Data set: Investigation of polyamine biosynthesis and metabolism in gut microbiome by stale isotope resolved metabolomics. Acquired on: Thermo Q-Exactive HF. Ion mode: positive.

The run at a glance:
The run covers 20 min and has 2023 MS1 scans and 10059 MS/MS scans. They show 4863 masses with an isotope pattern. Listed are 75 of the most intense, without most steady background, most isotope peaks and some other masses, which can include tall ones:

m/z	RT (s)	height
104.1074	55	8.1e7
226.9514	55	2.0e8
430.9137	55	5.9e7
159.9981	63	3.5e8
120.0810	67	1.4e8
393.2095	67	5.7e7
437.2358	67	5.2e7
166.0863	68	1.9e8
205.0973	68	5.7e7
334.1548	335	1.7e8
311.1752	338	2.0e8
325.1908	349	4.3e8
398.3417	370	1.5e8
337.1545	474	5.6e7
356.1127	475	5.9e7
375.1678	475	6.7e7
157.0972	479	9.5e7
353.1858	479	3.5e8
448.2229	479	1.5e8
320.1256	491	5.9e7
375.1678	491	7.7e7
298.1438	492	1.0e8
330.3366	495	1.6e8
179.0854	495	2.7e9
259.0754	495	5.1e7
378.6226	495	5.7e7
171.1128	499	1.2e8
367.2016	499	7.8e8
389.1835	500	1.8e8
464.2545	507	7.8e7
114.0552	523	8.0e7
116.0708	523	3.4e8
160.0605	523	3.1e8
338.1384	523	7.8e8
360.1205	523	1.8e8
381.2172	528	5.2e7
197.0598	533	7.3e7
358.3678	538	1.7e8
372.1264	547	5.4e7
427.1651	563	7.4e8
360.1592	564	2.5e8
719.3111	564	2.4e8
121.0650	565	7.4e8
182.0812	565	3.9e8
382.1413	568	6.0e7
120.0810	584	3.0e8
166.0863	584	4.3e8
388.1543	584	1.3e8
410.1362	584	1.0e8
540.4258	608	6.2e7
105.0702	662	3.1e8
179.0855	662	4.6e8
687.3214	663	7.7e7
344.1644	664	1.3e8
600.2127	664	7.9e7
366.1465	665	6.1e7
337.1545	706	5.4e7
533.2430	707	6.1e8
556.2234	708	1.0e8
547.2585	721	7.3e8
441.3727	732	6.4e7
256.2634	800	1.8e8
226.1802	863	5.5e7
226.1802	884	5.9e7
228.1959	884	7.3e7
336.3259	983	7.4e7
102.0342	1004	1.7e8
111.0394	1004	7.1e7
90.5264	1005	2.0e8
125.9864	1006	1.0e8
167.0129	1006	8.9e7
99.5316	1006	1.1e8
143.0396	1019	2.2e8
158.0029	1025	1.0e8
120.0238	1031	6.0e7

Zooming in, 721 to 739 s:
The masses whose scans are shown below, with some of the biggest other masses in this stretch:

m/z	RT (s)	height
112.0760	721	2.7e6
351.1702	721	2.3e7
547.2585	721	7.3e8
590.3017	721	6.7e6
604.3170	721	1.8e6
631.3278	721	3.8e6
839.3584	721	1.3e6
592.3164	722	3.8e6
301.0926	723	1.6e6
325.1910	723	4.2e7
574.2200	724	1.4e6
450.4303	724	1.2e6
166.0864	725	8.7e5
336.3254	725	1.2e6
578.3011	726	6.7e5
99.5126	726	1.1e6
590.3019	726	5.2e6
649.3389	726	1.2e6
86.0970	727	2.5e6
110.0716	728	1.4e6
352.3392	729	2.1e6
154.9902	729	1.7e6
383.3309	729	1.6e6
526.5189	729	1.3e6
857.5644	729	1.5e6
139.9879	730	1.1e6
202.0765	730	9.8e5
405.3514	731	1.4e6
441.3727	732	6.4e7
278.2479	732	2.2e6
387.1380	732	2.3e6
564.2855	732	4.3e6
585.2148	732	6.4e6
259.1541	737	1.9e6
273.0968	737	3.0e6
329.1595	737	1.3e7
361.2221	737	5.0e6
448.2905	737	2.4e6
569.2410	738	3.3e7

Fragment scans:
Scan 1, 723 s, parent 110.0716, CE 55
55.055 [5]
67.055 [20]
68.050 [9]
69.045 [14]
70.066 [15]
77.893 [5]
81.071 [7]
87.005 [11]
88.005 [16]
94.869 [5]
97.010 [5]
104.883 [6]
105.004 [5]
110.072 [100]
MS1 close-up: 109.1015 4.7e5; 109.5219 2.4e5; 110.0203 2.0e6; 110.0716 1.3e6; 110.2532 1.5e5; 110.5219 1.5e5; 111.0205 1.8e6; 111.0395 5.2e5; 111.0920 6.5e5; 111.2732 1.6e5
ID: Best ion formula, uncertain: C5H8N3+. The spectrum may be mixed.

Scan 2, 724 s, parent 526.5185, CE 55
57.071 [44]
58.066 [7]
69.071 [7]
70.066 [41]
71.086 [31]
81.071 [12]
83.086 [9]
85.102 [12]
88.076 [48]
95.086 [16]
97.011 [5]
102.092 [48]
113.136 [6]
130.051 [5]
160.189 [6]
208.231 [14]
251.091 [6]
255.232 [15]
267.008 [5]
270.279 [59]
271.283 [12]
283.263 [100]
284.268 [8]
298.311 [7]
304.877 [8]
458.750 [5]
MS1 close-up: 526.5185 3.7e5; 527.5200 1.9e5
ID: The ion is C33H68NO3+. (p = 0.98).
Peak assignments:
  57.071: C4H9+
  69.071: C5H9+
  71.086: C5H11+
  81.071: C6H9+
  83.086: C6H11+
  85.102: C6H13+
  95.086: C7H11+
  255.232: C16H31O2+
  270.279: C17H36NO+
  283.263: C18H35O2+
  298.311: C19H40NO+

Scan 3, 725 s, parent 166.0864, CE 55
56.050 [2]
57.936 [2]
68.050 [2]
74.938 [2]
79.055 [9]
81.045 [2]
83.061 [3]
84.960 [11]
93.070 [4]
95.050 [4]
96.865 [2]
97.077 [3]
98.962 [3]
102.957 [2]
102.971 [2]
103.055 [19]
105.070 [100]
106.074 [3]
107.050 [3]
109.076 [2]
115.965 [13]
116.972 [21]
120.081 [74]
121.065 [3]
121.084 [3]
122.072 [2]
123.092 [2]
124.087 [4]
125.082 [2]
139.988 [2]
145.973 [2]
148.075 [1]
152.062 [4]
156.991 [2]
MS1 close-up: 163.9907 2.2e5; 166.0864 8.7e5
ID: Likely formula C9H11NO2 ([M+H]+, ion C9H12NO2+). (p = 0.93).
Peak assignments:
  79.055: C6H7+ loss of C3H5NO2
  103.055: C8H7+ loss of CH5NO2
  105.070: C8H9+ loss of CH3NO2
  120.081: C8H10N+ loss of CH2O2
Structure candidates for C9H11NO2 [M+H]+, most likely first:
  N-hydroxy-N-(2-phenylethyl)formamide, O=CN(O)CCc1ccccc1 (0.18)
  not listed (0.82)

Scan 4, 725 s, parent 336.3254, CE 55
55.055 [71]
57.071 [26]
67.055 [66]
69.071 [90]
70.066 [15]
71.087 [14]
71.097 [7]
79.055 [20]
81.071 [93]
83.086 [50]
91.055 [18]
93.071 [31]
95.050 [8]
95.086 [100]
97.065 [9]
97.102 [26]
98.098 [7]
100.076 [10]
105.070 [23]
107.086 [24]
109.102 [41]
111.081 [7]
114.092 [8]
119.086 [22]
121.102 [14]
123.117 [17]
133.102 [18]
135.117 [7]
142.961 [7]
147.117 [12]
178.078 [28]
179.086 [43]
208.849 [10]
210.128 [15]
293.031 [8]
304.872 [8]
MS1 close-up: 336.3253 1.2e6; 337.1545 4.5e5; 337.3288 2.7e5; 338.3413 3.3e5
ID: Tentatively the lipid FA 22:2 amide (C22H41NO, [M+H]+). (p = 0.88).
Peak assignments:
  55.055: C4H7+
  57.071: C4H9+
  67.055: C5H7+
  69.071: C5H9+
  70.066: C4H8N+
  71.087: C5H11+
  79.055: C6H7+
  81.071: C6H9+
  83.086: C6H11+
  91.055: C7H7+
  93.071: C7H9+
  95.050: C6H7O+
  95.086: C7H11+
  97.065: C6H9O+
  97.102: C7H13+
  98.098: C6H12N+
  100.076: C5H10NO+
  105.070: C8H9+
  107.086: C8H11+
  109.102: C8H13+
  111.081: C7H11O+
  114.092: C6H12NO+
  119.086: C9H11+
  121.102: C9H13+
  123.117: C9H15+
  133.102: C10H13+
  135.117: C10H15+
  147.117: C11H15+

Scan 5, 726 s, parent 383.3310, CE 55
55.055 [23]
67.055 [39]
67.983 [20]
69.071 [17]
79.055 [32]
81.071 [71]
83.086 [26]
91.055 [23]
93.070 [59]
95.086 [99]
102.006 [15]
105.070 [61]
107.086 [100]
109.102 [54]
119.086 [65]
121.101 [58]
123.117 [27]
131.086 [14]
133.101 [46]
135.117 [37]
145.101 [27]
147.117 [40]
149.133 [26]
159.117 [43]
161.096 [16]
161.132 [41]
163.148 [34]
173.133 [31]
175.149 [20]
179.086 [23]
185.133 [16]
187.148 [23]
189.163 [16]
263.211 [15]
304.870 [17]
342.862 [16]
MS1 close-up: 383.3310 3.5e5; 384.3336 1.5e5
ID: The ion is C27H43O+. (p = 1.00). Likely class: Steroids and steroid derivatives.
Peak assignments:
  55.055: C4H7+
  67.055: C5H7+
  69.071: C5H9+
  79.055: C6H7+
  81.071: C6H9+
  83.086: C6H11+
  91.055: C7H7+
  93.070: C7H9+
  95.086: C7H11+
  105.070: C8H9+
  107.086: C8H11+
  109.102: C8H13+
  119.086: C9H11+
  121.101: C9H13+
  123.117: C9H15+
  131.086: C10H11+
  133.101: C10H13+
  135.117: C10H15+
  145.101: C11H13+
  147.117: C11H15+
  149.133: C11H17+
  159.117: C12H15+
  161.096: C11H13O+
  161.132: C12H17+
  163.148: C12H19+
  173.133: C13H17+
  175.149: C13H19+
  185.133: C14H17+
  187.148: C14H19+

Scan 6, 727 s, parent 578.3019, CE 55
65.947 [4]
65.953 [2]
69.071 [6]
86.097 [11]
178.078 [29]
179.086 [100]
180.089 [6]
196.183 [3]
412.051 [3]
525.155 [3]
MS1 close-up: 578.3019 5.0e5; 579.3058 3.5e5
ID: By mass alone: 86.097 C5H12N+, 69.071 C5H9+.

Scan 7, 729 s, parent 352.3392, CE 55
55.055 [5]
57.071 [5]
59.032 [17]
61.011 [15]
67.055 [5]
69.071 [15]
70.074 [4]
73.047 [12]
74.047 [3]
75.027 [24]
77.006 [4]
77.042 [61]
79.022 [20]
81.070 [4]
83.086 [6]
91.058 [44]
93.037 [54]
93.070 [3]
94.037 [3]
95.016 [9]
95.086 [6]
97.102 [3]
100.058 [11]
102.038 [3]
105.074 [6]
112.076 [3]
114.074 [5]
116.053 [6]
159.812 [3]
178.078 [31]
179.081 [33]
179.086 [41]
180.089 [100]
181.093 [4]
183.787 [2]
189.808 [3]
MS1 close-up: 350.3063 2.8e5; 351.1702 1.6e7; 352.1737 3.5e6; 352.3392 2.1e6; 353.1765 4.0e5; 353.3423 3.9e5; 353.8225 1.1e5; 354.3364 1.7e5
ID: By mass alone: 95.086 C7H11+, 83.086 C6H11+. The spectrum may be mixed.

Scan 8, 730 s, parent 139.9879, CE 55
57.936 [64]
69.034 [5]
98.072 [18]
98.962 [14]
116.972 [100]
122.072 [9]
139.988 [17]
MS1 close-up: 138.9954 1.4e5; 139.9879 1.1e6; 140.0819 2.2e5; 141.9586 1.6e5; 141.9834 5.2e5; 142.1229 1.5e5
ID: Likely inorganic or metal-containing ion. (p = 0.80)

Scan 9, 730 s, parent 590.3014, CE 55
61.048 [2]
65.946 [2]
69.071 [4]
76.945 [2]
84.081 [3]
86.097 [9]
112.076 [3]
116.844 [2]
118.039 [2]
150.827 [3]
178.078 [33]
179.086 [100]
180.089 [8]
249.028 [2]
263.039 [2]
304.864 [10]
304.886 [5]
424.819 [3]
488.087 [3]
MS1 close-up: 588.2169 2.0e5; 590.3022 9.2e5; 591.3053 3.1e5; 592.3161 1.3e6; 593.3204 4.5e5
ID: Best ion formula, uncertain: C37H40N3O4+. (p = 0.68).
Peak assignments:
  86.097: C5H12N+
  178.078: C14H10+•
  179.086: C14H11+
Structure candidates for C37H39N3O4 [M+H]+, most likely first:
  CN(CCCNC(=O)OCC1c2ccccc2-c2ccccc21)CCCNC(=O)OCC1c2ccccc2-c2ccccc21 (in silico) (0.09)
  O=C(NCCCCNCCCNC(=O)OCC1c2ccccc2-c2ccccc21)OCC1c2ccccc2-c2ccccc21 (in silico) (0.05)
  NCCCNCCCCN(C(=O)OCC1c2ccccc2-c2ccccc21)C(=O)OCC1c2ccccc2-c2ccccc21 (0.03)
  not listed (0.83)

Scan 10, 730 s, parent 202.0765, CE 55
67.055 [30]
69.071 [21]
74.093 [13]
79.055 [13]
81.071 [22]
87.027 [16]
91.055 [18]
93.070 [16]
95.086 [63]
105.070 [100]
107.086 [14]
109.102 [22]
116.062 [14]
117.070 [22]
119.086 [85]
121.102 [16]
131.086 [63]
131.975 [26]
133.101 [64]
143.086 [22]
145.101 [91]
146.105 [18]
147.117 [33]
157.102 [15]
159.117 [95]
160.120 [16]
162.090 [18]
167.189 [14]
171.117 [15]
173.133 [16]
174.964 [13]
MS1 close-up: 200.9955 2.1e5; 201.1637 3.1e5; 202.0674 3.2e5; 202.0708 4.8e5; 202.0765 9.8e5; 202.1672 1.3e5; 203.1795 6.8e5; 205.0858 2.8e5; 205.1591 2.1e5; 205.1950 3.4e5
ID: By mass alone: 95.086 C7H11+, 93.070 C7H9+, 91.055 C7H7+, 81.071 C6H9+, 79.055 C6H7+. Often a marker: 91.055 (benzyl or tropylium); isomers are possible.

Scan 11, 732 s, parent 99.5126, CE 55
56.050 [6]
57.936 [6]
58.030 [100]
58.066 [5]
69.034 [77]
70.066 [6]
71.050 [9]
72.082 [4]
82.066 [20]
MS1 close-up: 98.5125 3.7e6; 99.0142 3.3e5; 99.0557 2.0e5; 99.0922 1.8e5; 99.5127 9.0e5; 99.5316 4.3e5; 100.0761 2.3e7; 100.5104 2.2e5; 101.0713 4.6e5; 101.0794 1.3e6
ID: Not annotated. The spectrum may be mixed.

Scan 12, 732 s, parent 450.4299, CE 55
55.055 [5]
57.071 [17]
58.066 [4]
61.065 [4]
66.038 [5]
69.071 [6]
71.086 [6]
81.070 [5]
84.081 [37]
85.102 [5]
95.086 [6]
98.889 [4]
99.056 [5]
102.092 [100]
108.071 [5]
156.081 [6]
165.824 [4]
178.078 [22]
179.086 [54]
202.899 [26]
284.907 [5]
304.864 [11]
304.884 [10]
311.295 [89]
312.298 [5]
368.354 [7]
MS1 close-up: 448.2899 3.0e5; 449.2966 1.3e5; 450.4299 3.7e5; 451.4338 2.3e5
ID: By mass alone: 156.081 C11H10N+, 102.092 C5H12NO+, 95.086 C7H11+, 85.102 C6H13+, 84.081 C5H10N+, 81.070 C6H9+. Often a marker: 84.081 (lysine or pipecolate immonium); isomers are possible.

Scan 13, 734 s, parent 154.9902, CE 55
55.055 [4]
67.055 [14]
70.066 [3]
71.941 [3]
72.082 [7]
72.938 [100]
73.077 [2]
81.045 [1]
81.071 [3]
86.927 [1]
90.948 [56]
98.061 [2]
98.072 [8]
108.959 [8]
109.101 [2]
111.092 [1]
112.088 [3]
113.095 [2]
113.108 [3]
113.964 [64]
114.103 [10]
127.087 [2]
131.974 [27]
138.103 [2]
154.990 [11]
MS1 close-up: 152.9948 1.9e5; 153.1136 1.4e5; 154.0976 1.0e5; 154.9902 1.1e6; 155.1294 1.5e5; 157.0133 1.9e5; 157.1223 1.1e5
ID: Probably not a sample metabolite as such: iron adduct ion, FeC4H7N2O+. (p = 0.93)

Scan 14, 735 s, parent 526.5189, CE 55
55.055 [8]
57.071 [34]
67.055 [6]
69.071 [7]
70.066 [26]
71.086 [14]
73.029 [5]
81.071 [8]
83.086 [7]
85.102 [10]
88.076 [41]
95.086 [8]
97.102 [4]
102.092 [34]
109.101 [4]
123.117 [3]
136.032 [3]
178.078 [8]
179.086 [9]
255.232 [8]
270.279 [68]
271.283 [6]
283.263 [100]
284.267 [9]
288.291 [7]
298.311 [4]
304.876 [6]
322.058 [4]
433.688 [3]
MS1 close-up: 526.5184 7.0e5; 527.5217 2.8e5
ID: The ion is C33H68NO3+. (p = 0.98).
Peak assignments:
  55.055: C4H7+
  57.071: C4H9+
  67.055: C5H7+
  69.071: C5H9+
  71.086: C5H11+
  73.029: C3H5O2+
  81.071: C6H9+
  83.086: C6H11+
  85.102: C6H13+
  95.086: C7H11+
  97.102: C7H13+
  109.101: C8H13+
  255.232: C16H31O2+
  270.279: C17H36NO+
  283.263: C18H35O2+
  288.291: C17H38NO2+

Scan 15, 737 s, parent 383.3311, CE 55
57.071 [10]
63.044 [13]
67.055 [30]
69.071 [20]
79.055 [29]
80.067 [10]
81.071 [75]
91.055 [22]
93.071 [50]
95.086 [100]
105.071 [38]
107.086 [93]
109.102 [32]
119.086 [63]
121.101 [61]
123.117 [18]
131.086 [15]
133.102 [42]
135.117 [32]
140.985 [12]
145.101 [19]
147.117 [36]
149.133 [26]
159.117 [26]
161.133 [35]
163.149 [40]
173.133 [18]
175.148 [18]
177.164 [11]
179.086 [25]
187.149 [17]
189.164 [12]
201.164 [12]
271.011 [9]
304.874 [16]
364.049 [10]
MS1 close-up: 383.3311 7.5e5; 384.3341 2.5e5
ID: The ion is C27H43O+. (p = 1.00). Likely class: Steroids and steroid derivatives.
Peak assignments:
  57.071: C4H9+
  67.055: C5H7+
  69.071: C5H9+
  79.055: C6H7+
  81.071: C6H9+
  91.055: C7H7+
  93.071: C7H9+
  95.086: C7H11+
  105.071: C8H9+
  107.086: C8H11+
  109.102: C8H13+
  119.086: C9H11+
  121.101: C9H13+
  123.117: C9H15+
  131.086: C10H11+
  133.102: C10H13+
  135.117: C10H15+
  145.101: C11H13+
  147.117: C11H15+
  149.133: C11H17+
  159.117: C12H15+
  161.133: C12H17+
  163.149: C12H19+
  173.133: C13H17+
  175.148: C13H19+
  177.164: C13H21+
  187.149: C14H19+
  189.164: C14H21+
  201.164: C15H21+

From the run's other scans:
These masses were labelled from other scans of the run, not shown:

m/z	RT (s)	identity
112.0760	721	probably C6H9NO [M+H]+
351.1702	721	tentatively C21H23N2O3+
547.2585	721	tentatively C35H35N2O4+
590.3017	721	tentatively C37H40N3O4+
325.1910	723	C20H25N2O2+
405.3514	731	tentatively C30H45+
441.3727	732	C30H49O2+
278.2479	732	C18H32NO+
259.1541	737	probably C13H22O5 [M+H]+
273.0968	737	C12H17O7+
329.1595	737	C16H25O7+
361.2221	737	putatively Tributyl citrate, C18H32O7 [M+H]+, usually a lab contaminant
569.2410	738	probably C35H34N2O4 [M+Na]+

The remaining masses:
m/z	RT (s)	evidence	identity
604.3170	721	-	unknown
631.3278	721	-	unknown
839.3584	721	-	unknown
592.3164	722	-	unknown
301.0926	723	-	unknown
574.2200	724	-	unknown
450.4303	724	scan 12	unknown
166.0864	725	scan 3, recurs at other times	probably C9H11NO2 [M+H]+ (perhaps background, or a peak's tail)
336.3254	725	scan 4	tentatively FA 22:2 amide, C22H41NO [M+H]+, usually a lab contaminant
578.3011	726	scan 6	unknown
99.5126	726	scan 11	unknown
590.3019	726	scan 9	tentatively C37H40N3O4+
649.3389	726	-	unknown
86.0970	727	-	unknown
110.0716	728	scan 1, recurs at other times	tentatively C5H8N3+ (the spectrum may be mixed) (perhaps background, or a peak's tail)
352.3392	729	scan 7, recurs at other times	unknown (perhaps background, or a peak's tail)
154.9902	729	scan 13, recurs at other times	probably an iron adduct ion (perhaps background, or a peak's tail)
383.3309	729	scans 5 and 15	C27H43O+
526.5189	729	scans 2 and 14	C33H68NO3+
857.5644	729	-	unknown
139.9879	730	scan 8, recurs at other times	probably an inorganic or metal-containing ion (perhaps background, or a peak's tail)
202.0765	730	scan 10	unknown
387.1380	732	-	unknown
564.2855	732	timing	probably [M+NH4]+ of the molecule that gives 569.2410 (C35H34N2O4)
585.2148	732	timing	probably [M+K]+ of the molecule that gives 569.2410 (C35H34N2O4)
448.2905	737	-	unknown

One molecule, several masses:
- At 738 s, 3 masses probably come from one molecule, C35H34N2O4: 569.2410 [M+Na]+, 564.2855 [M+NH4]+ and 585.2148 [M+K]+.